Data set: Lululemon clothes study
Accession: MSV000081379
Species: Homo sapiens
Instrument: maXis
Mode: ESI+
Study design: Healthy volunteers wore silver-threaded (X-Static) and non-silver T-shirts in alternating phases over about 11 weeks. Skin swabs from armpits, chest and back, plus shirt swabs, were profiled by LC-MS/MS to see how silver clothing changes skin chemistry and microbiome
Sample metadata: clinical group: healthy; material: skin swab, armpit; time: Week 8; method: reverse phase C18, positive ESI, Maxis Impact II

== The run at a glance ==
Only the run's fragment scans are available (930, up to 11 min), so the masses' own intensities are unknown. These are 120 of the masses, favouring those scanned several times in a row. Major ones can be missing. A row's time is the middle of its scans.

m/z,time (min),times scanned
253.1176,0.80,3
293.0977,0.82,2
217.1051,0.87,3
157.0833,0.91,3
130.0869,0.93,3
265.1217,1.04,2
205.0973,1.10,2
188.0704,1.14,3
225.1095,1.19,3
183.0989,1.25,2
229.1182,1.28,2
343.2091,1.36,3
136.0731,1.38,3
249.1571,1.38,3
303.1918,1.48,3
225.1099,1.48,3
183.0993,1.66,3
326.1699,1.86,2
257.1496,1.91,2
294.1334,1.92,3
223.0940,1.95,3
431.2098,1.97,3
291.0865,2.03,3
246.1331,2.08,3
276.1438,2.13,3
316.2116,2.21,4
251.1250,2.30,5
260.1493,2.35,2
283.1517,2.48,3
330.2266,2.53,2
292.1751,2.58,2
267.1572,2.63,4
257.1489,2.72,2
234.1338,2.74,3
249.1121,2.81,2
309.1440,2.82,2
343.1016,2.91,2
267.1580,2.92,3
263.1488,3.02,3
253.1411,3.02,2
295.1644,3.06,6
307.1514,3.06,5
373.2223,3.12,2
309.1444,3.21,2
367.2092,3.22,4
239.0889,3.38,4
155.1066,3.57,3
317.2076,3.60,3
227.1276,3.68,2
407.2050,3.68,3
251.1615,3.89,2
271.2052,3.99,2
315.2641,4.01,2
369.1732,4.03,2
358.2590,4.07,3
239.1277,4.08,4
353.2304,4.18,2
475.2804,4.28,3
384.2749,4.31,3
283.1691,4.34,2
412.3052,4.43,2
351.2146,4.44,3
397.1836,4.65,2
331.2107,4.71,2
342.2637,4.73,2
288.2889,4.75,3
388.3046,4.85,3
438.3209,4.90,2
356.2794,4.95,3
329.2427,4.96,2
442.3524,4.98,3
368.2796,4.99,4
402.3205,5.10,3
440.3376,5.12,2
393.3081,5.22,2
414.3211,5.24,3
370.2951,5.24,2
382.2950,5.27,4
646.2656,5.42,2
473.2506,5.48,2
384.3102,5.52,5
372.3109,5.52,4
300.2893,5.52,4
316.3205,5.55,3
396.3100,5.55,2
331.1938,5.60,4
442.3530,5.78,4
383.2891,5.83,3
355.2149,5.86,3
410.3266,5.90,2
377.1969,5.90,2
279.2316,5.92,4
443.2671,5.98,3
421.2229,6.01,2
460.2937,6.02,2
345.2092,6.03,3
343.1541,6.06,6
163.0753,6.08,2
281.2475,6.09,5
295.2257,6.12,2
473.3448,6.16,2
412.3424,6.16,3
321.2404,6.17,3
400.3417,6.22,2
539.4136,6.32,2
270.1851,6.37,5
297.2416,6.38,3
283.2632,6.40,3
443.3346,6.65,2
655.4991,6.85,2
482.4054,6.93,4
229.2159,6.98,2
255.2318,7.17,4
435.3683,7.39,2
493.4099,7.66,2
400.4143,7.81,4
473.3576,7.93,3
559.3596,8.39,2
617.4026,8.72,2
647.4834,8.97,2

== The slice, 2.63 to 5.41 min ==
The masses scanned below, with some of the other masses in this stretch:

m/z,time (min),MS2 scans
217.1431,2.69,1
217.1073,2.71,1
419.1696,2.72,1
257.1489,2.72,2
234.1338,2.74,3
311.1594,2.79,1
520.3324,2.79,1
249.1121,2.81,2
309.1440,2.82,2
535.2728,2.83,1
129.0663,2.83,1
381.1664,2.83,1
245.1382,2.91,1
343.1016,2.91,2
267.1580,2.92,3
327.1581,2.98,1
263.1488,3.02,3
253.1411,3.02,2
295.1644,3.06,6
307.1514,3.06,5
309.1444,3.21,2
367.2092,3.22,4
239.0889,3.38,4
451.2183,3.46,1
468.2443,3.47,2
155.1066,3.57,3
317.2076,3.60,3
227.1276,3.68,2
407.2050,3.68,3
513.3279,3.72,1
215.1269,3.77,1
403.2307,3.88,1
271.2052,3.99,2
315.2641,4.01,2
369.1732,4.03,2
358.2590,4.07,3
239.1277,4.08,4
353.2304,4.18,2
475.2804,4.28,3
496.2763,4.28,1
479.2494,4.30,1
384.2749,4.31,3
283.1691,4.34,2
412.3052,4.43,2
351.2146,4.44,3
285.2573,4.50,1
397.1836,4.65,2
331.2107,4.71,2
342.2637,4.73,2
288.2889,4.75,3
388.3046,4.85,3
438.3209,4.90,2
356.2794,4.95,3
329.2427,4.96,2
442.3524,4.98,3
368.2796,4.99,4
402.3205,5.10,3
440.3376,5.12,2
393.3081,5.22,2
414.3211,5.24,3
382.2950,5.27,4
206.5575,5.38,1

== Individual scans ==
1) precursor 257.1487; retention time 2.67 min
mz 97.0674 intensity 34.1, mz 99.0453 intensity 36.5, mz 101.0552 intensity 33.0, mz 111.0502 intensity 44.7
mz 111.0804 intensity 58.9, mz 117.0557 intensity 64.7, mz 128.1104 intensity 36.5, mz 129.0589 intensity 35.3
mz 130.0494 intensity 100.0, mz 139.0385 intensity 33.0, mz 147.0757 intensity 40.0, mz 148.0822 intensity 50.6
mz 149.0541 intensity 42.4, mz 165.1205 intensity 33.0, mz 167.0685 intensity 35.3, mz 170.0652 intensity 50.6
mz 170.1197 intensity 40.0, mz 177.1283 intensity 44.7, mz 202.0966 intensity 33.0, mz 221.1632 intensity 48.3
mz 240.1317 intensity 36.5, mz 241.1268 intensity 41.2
Ion formula C12H21N2O4+; adduct and structure open. This scan alone may not settle the call.

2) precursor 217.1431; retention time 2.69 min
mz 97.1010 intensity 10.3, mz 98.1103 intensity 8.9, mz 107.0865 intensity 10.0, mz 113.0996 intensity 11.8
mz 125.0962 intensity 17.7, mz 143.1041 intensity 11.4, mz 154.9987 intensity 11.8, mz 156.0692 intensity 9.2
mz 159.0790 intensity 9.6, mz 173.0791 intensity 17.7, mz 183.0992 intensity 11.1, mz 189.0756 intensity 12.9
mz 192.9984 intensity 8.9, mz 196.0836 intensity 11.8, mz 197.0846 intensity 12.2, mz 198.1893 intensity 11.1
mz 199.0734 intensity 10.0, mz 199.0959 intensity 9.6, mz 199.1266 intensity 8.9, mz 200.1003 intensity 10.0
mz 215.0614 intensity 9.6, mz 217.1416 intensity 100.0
Best ion formula, uncertain: C11H21O4+.

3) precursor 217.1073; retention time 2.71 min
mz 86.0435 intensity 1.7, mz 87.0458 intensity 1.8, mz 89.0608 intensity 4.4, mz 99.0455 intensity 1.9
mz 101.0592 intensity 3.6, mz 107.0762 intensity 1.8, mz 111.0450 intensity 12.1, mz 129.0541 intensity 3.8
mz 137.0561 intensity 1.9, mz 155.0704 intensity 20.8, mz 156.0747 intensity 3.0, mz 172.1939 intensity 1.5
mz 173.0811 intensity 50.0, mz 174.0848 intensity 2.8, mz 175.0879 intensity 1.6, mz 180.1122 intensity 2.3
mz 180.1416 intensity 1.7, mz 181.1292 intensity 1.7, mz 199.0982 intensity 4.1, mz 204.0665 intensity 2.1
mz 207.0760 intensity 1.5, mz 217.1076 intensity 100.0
[M+H]+ of C10H16O5; best candidate, uncertain: Lactone G (AA-DEG), O=C1CCCCC(=O)OCCOCCO1. This scan alone may not settle the call. Estimated probability 0.58.
Candidates for C10H16O5 [M+H]+, with the chance of each: Lactone G (AA-DEG), O=C1CCCCC(=O)OCCOCCO1, p=0.58 | other, p=0.42
Peak assignments: 89.0608 C4H9O2+ loss of C6H8O3 | 101.0592 C5H9O2+ loss of C5H8O3 | 111.0450 C6H7O2+ loss of C4H10O3 | 129.0541 C6H9O3+ loss of C4H8O2 | 155.0704 C8H11O3+ loss of C2H6O2 | 173.0811 C8H13O4+ loss of C2H4O | 199.0982 C10H15O4+ loss of H2O | 217.1076 C10H17O5+ precursor

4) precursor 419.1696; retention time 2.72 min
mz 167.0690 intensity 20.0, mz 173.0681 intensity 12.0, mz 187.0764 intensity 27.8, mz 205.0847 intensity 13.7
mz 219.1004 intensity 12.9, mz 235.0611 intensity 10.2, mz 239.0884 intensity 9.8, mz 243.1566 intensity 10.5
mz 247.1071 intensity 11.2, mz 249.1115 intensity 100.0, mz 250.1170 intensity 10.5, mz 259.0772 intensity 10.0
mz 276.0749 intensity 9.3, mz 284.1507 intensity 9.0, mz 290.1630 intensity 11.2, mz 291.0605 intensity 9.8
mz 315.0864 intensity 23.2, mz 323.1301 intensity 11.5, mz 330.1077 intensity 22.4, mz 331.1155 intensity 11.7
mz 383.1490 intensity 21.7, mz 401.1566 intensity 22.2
Likely syringaresinol, COc1cc(C2OCC3C(c4cc(OC)c(O)c(OC)c4)OCC23)cc(OC)c1O (C22H26O8, [M+H]+). Estimated probability 0.77.
Candidates for C22H26O8 [M+H]+, with the chance of each: syringaresinol, COc1cc(C2OCC3C(c4cc(OC)c(O)c(OC)c4)OCC23)cc(OC)c1O, p=0.77 | other, p=0.23
Peak assignments: 167.0690 C9H11O3+ | 187.0764 C12H11O2+ | 205.0847 C12H13O3+ | 219.1004 C13H15O3+ | 235.0611 C12H11O5+ loss of C10H16O3 | 239.0884 C19H11+ | 249.1115 C14H17O4+ loss of C8H10O4 | 315.0864 C17H15O6+ loss of C5H12O2 | 323.1301 C20H19O4+ | 331.1155 C18H19O6+ loss of C4H8O2 | 383.1490 C22H23O6+ loss of 2 H2O | 401.1566 C22H25O7+ loss of H2O

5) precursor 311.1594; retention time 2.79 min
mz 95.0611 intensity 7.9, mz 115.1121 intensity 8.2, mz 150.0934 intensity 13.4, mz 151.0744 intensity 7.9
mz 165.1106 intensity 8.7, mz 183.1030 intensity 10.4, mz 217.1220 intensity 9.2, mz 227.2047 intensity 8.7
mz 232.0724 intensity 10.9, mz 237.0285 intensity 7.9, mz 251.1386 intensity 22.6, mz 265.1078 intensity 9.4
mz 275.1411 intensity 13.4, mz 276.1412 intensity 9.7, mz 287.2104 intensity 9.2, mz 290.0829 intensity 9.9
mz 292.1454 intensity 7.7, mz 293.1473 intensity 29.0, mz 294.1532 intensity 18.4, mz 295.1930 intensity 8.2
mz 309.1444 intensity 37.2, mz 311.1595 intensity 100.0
Ion C13H24N2NaO5+, likely [M+Na]+ of C13H24N2O5; structure open. Estimated probability 0.81. Class: Carboxylic acids and derivatives. Another ion of the same compound would help confirm this.
Peak assignments: 95.0611 C5H7N2+ | 115.1121 C7H15O+ loss of C6H9N2NaO4 | 165.1106 C7H17O4+ loss of C6H7N2NaO | 183.1030 C10H15O3+ loss of C3H9N2NaO2 | 217.1220 C12H18NaO2+ loss of CH6N2O3 | 265.1078 C12H18NaO5+ loss of CH6N2 | 293.1473 C13H22N2NaO4+ loss of H2O | 311.1595 C13H24N2NaO5+ precursor

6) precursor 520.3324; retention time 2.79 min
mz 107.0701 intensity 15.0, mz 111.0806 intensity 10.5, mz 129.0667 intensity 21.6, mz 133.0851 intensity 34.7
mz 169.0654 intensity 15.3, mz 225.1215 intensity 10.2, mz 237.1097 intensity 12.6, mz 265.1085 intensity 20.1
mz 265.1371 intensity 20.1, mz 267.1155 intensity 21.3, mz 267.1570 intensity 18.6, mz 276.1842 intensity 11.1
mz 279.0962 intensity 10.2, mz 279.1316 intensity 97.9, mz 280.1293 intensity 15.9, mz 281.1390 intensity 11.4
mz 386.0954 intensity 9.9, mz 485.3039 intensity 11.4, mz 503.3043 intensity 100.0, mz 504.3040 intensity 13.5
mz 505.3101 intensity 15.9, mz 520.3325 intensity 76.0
Best ion formula, uncertain: C22H50NO12+. This scan alone may not settle the call. Estimated probability 0.74.
Peak assignments: 107.0701 C4H11O3+ | 111.0806 C7H11O+ | 133.0851 C6H13O3+ | 169.0654 C12H9O+ | 237.1097 C13H17O4+ | 265.1085 C14H17O5+ | 267.1570 C15H23O4+ | 503.3043 C22H47O12+ loss of NH3 | 504.3040 C21H46NO12+ loss of CH4 | 520.3325 C22H50NO12+ precursor

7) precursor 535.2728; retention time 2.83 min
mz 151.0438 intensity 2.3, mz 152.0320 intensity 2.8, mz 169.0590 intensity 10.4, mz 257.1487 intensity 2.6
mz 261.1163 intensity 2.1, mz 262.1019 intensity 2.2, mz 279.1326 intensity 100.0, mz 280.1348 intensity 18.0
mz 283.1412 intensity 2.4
Best ion formula, uncertain: C24H40N4NaO8+. Estimated probability 0.80. Class: Carboxylic acids and derivatives.

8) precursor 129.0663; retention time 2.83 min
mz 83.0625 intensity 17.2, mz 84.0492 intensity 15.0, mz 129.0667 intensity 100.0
Best ion formula, uncertain: C5H9N2O2+. This scan alone may not settle the call.

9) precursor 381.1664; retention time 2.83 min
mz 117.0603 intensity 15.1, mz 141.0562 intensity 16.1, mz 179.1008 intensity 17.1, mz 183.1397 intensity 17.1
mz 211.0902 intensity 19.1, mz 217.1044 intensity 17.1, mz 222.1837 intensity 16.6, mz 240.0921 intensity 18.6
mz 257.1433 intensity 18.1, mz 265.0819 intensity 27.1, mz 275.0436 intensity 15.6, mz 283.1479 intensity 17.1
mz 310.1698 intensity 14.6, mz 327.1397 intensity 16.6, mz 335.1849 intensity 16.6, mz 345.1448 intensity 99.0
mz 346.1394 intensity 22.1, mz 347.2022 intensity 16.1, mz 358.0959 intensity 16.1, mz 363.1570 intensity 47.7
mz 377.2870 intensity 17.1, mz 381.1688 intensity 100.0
Best ion formula, uncertain: C21H26NaO5+.

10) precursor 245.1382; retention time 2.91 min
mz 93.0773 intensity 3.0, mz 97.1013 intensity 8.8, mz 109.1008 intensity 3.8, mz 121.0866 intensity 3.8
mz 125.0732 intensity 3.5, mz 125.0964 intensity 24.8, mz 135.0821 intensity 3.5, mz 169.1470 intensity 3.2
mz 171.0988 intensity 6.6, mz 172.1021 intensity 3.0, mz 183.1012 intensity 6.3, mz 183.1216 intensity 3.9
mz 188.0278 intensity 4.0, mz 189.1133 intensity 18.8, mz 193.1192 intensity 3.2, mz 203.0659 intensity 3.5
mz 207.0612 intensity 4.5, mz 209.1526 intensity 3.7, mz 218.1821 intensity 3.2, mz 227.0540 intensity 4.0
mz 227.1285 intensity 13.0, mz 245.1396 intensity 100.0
Ion formula C12H21O5+; adduct and structure open. Estimated probability 0.94.
Peak assignments: 97.1013 C7H13+ loss of C5H8O5 | 109.1008 C8H13+ loss of C4H8O5 | 121.0866 C5H13O3+ loss of C7H8O2 | 125.0964 C8H13O+ loss of C4H8O4 | 135.0821 C9H11O+ | 183.1012 C10H15O3+ loss of C2H6O2 | 189.1133 C9H17O4+ loss of C3H4O | 227.1285 C12H19O4+ loss of H2O | 245.1396 C12H21O5+ precursor

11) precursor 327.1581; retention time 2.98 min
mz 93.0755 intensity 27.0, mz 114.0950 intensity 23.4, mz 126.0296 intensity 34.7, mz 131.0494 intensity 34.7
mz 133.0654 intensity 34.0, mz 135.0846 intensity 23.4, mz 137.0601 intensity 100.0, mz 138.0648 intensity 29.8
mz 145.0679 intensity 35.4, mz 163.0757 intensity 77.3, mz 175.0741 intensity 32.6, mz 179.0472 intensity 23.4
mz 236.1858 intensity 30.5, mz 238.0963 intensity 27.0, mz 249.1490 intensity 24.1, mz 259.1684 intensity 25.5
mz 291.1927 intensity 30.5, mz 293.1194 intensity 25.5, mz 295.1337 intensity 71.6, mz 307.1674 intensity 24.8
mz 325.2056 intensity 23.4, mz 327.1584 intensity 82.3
Ion formula C20H23O4+; adduct and structure open. Estimated probability 0.99.
Candidates for C20H26O6 [M+H-2H2O]+, with the chance of each: Secoisolariciresinol, COc1cc(CC(CO)C(CO)Cc2ccc(O)c(OC)c2)ccc1O, p=0.25 | other, p=0.75
Peak assignments: 131.0494 C9H7O+ loss of C11H16O3 | 133.0654 C9H9O+ loss of C11H14O3 | 137.0601 C8H9O2+ loss of C12H14O2 | 163.0757 C10H11O2+ loss of C10H12O2 | 175.0741 C11H11O2+ loss of C9H12O2 | 179.0472 C13H7O+ loss of C7H16O3 | 293.1194 C19H17O3+ | 295.1337 C19H19O3+ loss of CH4O

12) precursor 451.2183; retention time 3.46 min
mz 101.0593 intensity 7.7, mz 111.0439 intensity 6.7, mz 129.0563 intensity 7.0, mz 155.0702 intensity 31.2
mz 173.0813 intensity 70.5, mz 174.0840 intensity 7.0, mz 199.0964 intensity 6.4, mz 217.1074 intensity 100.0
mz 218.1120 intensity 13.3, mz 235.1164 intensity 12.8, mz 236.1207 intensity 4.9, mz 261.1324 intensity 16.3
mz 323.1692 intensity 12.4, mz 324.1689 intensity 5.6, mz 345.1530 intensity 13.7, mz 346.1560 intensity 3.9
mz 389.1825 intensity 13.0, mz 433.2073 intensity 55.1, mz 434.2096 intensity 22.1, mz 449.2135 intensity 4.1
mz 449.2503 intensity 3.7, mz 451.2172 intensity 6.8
Ion C20H35O11+, likely [M+H]+ of C20H34O11; structure open. Estimated probability 0.96. Class: Carboxylic acids and derivatives.
Candidates for C20H34O11 [M+H]+, with the chance of each: O=C(O)CCCCC(=O)OCCOCCOC(=O)CCCCC(=O)OCCOCCO (in silico), p=0.08 | O=C(CCCCC(=O)OCCOCCOC(=O)CCCCC(=O)OCCO)OCCO (in silico), p=0.06 | other, p=0.86
Peak assignments: 101.0593 C5H9O2+ | 111.0439 C6H7O2+ | 129.0563 C6H9O3+ | 155.0702 C8H11O3+ | 173.0813 C8H13O4+ | 199.0964 C10H15O4+ | 217.1074 C10H17O5+ | 235.1164 C10H19O6+ | 261.1324 C12H21O6+ loss of C8H14O5 | 323.1692 C14H27O8+ loss of C6H8O3 | 345.1530 C16H25O8+ loss of C4H10O3 | 389.1825 C18H29O9+ loss of C2H6O2 | 433.2073 C20H33O10+ loss of H2O | 451.2172 C20H35O11+ precursor

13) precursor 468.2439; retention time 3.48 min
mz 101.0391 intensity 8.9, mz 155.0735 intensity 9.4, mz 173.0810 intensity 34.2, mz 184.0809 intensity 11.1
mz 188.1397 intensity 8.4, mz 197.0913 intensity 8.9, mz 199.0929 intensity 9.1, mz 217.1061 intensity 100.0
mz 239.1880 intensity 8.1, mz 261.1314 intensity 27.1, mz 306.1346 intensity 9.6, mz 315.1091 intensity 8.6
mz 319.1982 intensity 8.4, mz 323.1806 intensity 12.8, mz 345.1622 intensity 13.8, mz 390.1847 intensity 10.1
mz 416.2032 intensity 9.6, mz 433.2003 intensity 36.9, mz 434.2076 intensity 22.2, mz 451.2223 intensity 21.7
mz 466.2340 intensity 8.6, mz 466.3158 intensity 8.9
Elutes with scan 12, and together they fit one molecule, C20H34O11, as [M+H]+ there and [M+NH4]+ here. That would make the ion C20H38NO11+.
Peak assignments: 101.0391 C8H5+ | 173.0810 C8H13O4+ | 184.0809 C5H14NO6+ | 217.1061 C10H17O5+ | 261.1314 C12H21O6+ | 451.2223 C20H35O11+ loss of NH3

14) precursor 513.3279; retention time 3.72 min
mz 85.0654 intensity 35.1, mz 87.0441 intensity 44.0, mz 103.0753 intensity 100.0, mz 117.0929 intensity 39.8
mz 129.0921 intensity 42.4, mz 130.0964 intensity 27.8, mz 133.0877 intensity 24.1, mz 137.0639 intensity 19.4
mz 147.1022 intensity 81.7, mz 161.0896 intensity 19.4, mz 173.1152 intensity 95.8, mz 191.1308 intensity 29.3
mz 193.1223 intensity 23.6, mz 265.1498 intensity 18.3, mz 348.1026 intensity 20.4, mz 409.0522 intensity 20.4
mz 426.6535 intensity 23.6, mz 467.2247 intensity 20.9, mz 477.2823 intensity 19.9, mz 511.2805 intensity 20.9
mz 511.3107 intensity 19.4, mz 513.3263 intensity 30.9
By mass alone: 117.0929 C6H13O2+, 87.0441 C4H7O2+.

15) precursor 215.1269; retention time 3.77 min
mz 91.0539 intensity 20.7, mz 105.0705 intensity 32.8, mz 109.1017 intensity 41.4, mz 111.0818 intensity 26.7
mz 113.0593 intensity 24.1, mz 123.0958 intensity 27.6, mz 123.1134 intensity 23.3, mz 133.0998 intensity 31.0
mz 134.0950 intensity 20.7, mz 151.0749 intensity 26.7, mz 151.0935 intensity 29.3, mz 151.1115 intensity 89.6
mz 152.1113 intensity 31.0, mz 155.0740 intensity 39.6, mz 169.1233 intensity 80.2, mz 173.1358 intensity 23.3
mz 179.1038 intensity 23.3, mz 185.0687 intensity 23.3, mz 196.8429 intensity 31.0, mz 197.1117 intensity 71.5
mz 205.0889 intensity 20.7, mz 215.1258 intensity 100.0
Ion formula C11H19O4+; adduct and structure open. Estimated probability 0.95.
Peak assignments: 91.0539 C7H7+ | 105.0705 C8H9+ | 109.1017 C8H13+ loss of C3H6O4 | 111.0818 C7H11O+ loss of C4H8O3 | 113.0593 C6H9O2+ loss of C5H10O2 | 133.0998 C10H13+ | 151.0749 C9H11O2+ | 151.1115 C10H15O+ loss of CH2O2 + H2O | 169.1233 C10H17O2+ loss of CH2O2 | 215.1258 C11H19O4+ precursor

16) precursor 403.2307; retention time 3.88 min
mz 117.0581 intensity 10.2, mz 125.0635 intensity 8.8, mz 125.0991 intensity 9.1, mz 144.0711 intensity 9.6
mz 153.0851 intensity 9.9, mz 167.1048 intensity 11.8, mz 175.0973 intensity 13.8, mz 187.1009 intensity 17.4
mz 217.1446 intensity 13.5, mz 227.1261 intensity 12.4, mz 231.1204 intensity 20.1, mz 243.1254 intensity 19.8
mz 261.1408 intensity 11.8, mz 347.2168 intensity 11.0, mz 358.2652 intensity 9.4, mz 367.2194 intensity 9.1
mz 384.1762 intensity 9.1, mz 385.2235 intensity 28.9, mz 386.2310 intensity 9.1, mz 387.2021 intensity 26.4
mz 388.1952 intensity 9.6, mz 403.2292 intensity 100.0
Formula only (level 4): ion C22H29F2N4O+; adduct uncertain.
Peak assignments: 153.0851 C5H11F2N2O+ | 187.1009 C7H12FN4O+ | 227.1261 C13H17F2O+ loss of C9H12N4 | 231.1204 C15H16FO+ loss of C7H13FN4 | 243.1254 C13H15N4O+ loss of C9H14F2 | 261.1408 C15H18FN2O+ loss of C7H11FN2 | 385.2235 C22H27F2N4+ loss of H2O | 387.2021 C21H25F2N4O+ loss of CH4 | 403.2292 C22H29F2N4O+ precursor

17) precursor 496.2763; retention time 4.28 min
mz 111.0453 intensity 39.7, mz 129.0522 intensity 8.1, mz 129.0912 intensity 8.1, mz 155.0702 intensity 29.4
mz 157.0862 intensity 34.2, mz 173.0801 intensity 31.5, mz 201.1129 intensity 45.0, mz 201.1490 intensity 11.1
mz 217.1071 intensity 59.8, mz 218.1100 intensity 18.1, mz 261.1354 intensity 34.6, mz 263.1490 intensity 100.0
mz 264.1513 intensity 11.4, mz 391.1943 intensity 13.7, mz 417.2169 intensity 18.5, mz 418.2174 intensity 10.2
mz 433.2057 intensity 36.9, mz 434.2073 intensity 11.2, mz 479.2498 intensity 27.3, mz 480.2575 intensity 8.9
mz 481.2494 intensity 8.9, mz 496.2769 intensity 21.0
Best ion formula, uncertain: C22H42NO11+. Estimated probability 0.51.
Peak assignments: 111.0453 C6H7O2+ | 129.0912 C7H13O2+ | 155.0702 C8H11O3+ | 157.0862 C8H13O3+ | 173.0801 C8H13O4+ | 201.1129 C10H17O4+ | 201.1490 C11H21O3+ | 217.1071 C10H17O5+ | 261.1354 C12H21O6+ | 263.1490 C12H23O6+ | 391.1943 C18H31O9+ loss of C4H11NO2 | 417.2169 C20H33O9+ | 433.2057 C20H33O10+ | 479.2498 C22H39O11+ loss of NH3 | 496.2769 C22H42NO11+ precursor

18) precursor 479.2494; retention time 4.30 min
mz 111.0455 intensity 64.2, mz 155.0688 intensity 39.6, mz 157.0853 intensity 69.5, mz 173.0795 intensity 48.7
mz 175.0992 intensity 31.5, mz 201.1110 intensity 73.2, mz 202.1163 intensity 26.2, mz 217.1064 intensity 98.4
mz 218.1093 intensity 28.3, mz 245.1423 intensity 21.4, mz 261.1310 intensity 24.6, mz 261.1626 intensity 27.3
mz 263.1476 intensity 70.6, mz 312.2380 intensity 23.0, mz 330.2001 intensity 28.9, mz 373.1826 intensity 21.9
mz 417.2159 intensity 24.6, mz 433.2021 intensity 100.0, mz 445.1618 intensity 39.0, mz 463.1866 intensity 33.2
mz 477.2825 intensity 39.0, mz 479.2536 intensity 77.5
Formula candidates: C23H35N4O7+, score 0.13.

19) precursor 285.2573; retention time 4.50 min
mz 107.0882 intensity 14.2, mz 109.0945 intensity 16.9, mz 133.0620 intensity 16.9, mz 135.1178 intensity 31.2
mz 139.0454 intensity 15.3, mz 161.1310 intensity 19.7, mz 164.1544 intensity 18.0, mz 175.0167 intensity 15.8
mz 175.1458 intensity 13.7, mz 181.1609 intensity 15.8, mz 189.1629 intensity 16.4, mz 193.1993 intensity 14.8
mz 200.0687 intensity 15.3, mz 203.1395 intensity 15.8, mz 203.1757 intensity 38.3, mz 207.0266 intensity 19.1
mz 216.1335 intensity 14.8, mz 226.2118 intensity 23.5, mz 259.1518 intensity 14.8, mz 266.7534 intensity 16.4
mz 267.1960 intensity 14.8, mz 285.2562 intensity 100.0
Best ion formula, uncertain: C21H33+. This scan alone may not settle the call. Much of the strong signal is not assigned to this ion.

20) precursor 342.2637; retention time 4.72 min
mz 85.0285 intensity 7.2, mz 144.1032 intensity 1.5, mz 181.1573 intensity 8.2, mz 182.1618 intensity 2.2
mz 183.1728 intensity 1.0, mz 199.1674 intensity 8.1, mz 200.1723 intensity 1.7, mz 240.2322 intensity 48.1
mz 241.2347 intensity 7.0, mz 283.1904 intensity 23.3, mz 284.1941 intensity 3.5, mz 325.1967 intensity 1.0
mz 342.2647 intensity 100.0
Ion formula C19H36NO4+; adduct and structure open. Estimated probability 1.00. Class: Fatty Acyls.
Peak assignments: 85.0285 C4H5O2+ | 181.1573 C12H21O+ loss of C7H15NO3 | 199.1674 C12H23O2+ loss of C7H13NO2 | 240.2322 C15H30NO+ loss of C4H6O3 | 283.1904 C16H27O4+ loss of C3H9N | 342.2647 C19H36NO4+ precursor

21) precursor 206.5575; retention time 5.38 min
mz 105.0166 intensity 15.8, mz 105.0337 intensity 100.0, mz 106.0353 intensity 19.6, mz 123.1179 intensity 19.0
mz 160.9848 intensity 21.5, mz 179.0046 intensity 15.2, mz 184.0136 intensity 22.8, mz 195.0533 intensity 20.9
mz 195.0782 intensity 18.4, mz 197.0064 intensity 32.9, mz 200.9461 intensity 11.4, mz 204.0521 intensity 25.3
Not annotated.

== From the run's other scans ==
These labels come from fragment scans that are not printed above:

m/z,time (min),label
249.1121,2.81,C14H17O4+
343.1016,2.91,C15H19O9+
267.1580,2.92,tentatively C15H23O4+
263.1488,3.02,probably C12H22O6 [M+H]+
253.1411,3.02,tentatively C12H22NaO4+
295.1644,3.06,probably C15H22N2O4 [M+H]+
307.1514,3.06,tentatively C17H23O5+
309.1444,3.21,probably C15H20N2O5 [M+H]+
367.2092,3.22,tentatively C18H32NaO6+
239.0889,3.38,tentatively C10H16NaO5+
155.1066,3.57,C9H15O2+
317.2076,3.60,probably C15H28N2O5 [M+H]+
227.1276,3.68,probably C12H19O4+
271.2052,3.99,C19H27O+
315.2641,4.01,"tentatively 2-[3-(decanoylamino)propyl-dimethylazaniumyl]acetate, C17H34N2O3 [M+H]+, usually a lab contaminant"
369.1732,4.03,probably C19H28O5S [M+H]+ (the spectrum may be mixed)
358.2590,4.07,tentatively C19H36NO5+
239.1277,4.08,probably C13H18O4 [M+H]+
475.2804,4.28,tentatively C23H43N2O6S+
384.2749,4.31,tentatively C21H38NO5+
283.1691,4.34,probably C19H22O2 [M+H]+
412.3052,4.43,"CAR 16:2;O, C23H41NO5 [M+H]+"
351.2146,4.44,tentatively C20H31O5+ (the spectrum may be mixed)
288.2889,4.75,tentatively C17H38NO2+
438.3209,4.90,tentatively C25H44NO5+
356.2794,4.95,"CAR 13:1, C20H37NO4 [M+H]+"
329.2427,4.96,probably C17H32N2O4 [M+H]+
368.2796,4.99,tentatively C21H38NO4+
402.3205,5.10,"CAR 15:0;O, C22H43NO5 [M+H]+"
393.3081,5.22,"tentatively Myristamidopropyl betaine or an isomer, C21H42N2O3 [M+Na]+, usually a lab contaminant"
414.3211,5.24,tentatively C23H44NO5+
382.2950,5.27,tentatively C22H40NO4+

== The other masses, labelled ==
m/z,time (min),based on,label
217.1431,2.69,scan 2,tentatively C11H21O4+
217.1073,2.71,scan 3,"tentatively Lactone G (AA-DEG), C10H16O5 [M+H]+, usually a lab contaminant"
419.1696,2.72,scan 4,"likely syringaresinol, C22H26O8 [M+H]+"
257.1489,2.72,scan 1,probably C12H21N2O4+
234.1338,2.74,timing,"probably [M+NH4]+ of the molecule that gives 217.1073 (tentatively Lactone G (AA-DEG)), usually a lab contaminant"
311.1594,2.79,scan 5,probably C13H24N2O5 [M+Na]+
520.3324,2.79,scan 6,tentatively C22H50NO12+
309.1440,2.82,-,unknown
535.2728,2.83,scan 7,tentatively C24H40N4NaO8+
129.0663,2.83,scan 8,tentatively C5H9N2O2+
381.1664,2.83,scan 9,tentatively C21H26NaO5+
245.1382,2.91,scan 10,C12H21O5+
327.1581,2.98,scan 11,C20H23O4+
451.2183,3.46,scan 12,probably C20H34O11 [M+H]+
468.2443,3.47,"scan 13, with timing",probably [M+NH4]+ of the molecule that gives 451.2183 (C20H34O11)
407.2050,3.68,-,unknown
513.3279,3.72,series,"probably an ethoxylated polymer, one of a series with steps of C2H4O"
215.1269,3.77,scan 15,C11H19O4+
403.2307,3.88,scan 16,C22H29F2N4O+
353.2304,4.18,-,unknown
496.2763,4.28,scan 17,tentatively C22H42NO11+
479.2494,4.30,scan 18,unknown
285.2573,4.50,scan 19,tentatively C21H33+ (the spectrum may be mixed)
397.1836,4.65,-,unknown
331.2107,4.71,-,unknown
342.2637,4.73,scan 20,C19H36NO4+
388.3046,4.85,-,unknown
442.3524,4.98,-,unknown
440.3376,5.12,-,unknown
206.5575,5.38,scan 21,unknown

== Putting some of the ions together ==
- At 2.71 min, 2 masses probably come from one molecule, tentatively Lactone G (AA-DEG) (C10H16O5), usually a lab contaminant: 217.1073 [M+H]+ and 234.1338 [M+NH4]+.
- At 3.46 min, 2 masses probably come from one molecule, C20H34O11: 451.2183 [M+H]+ and 468.2443 [M+NH4]+.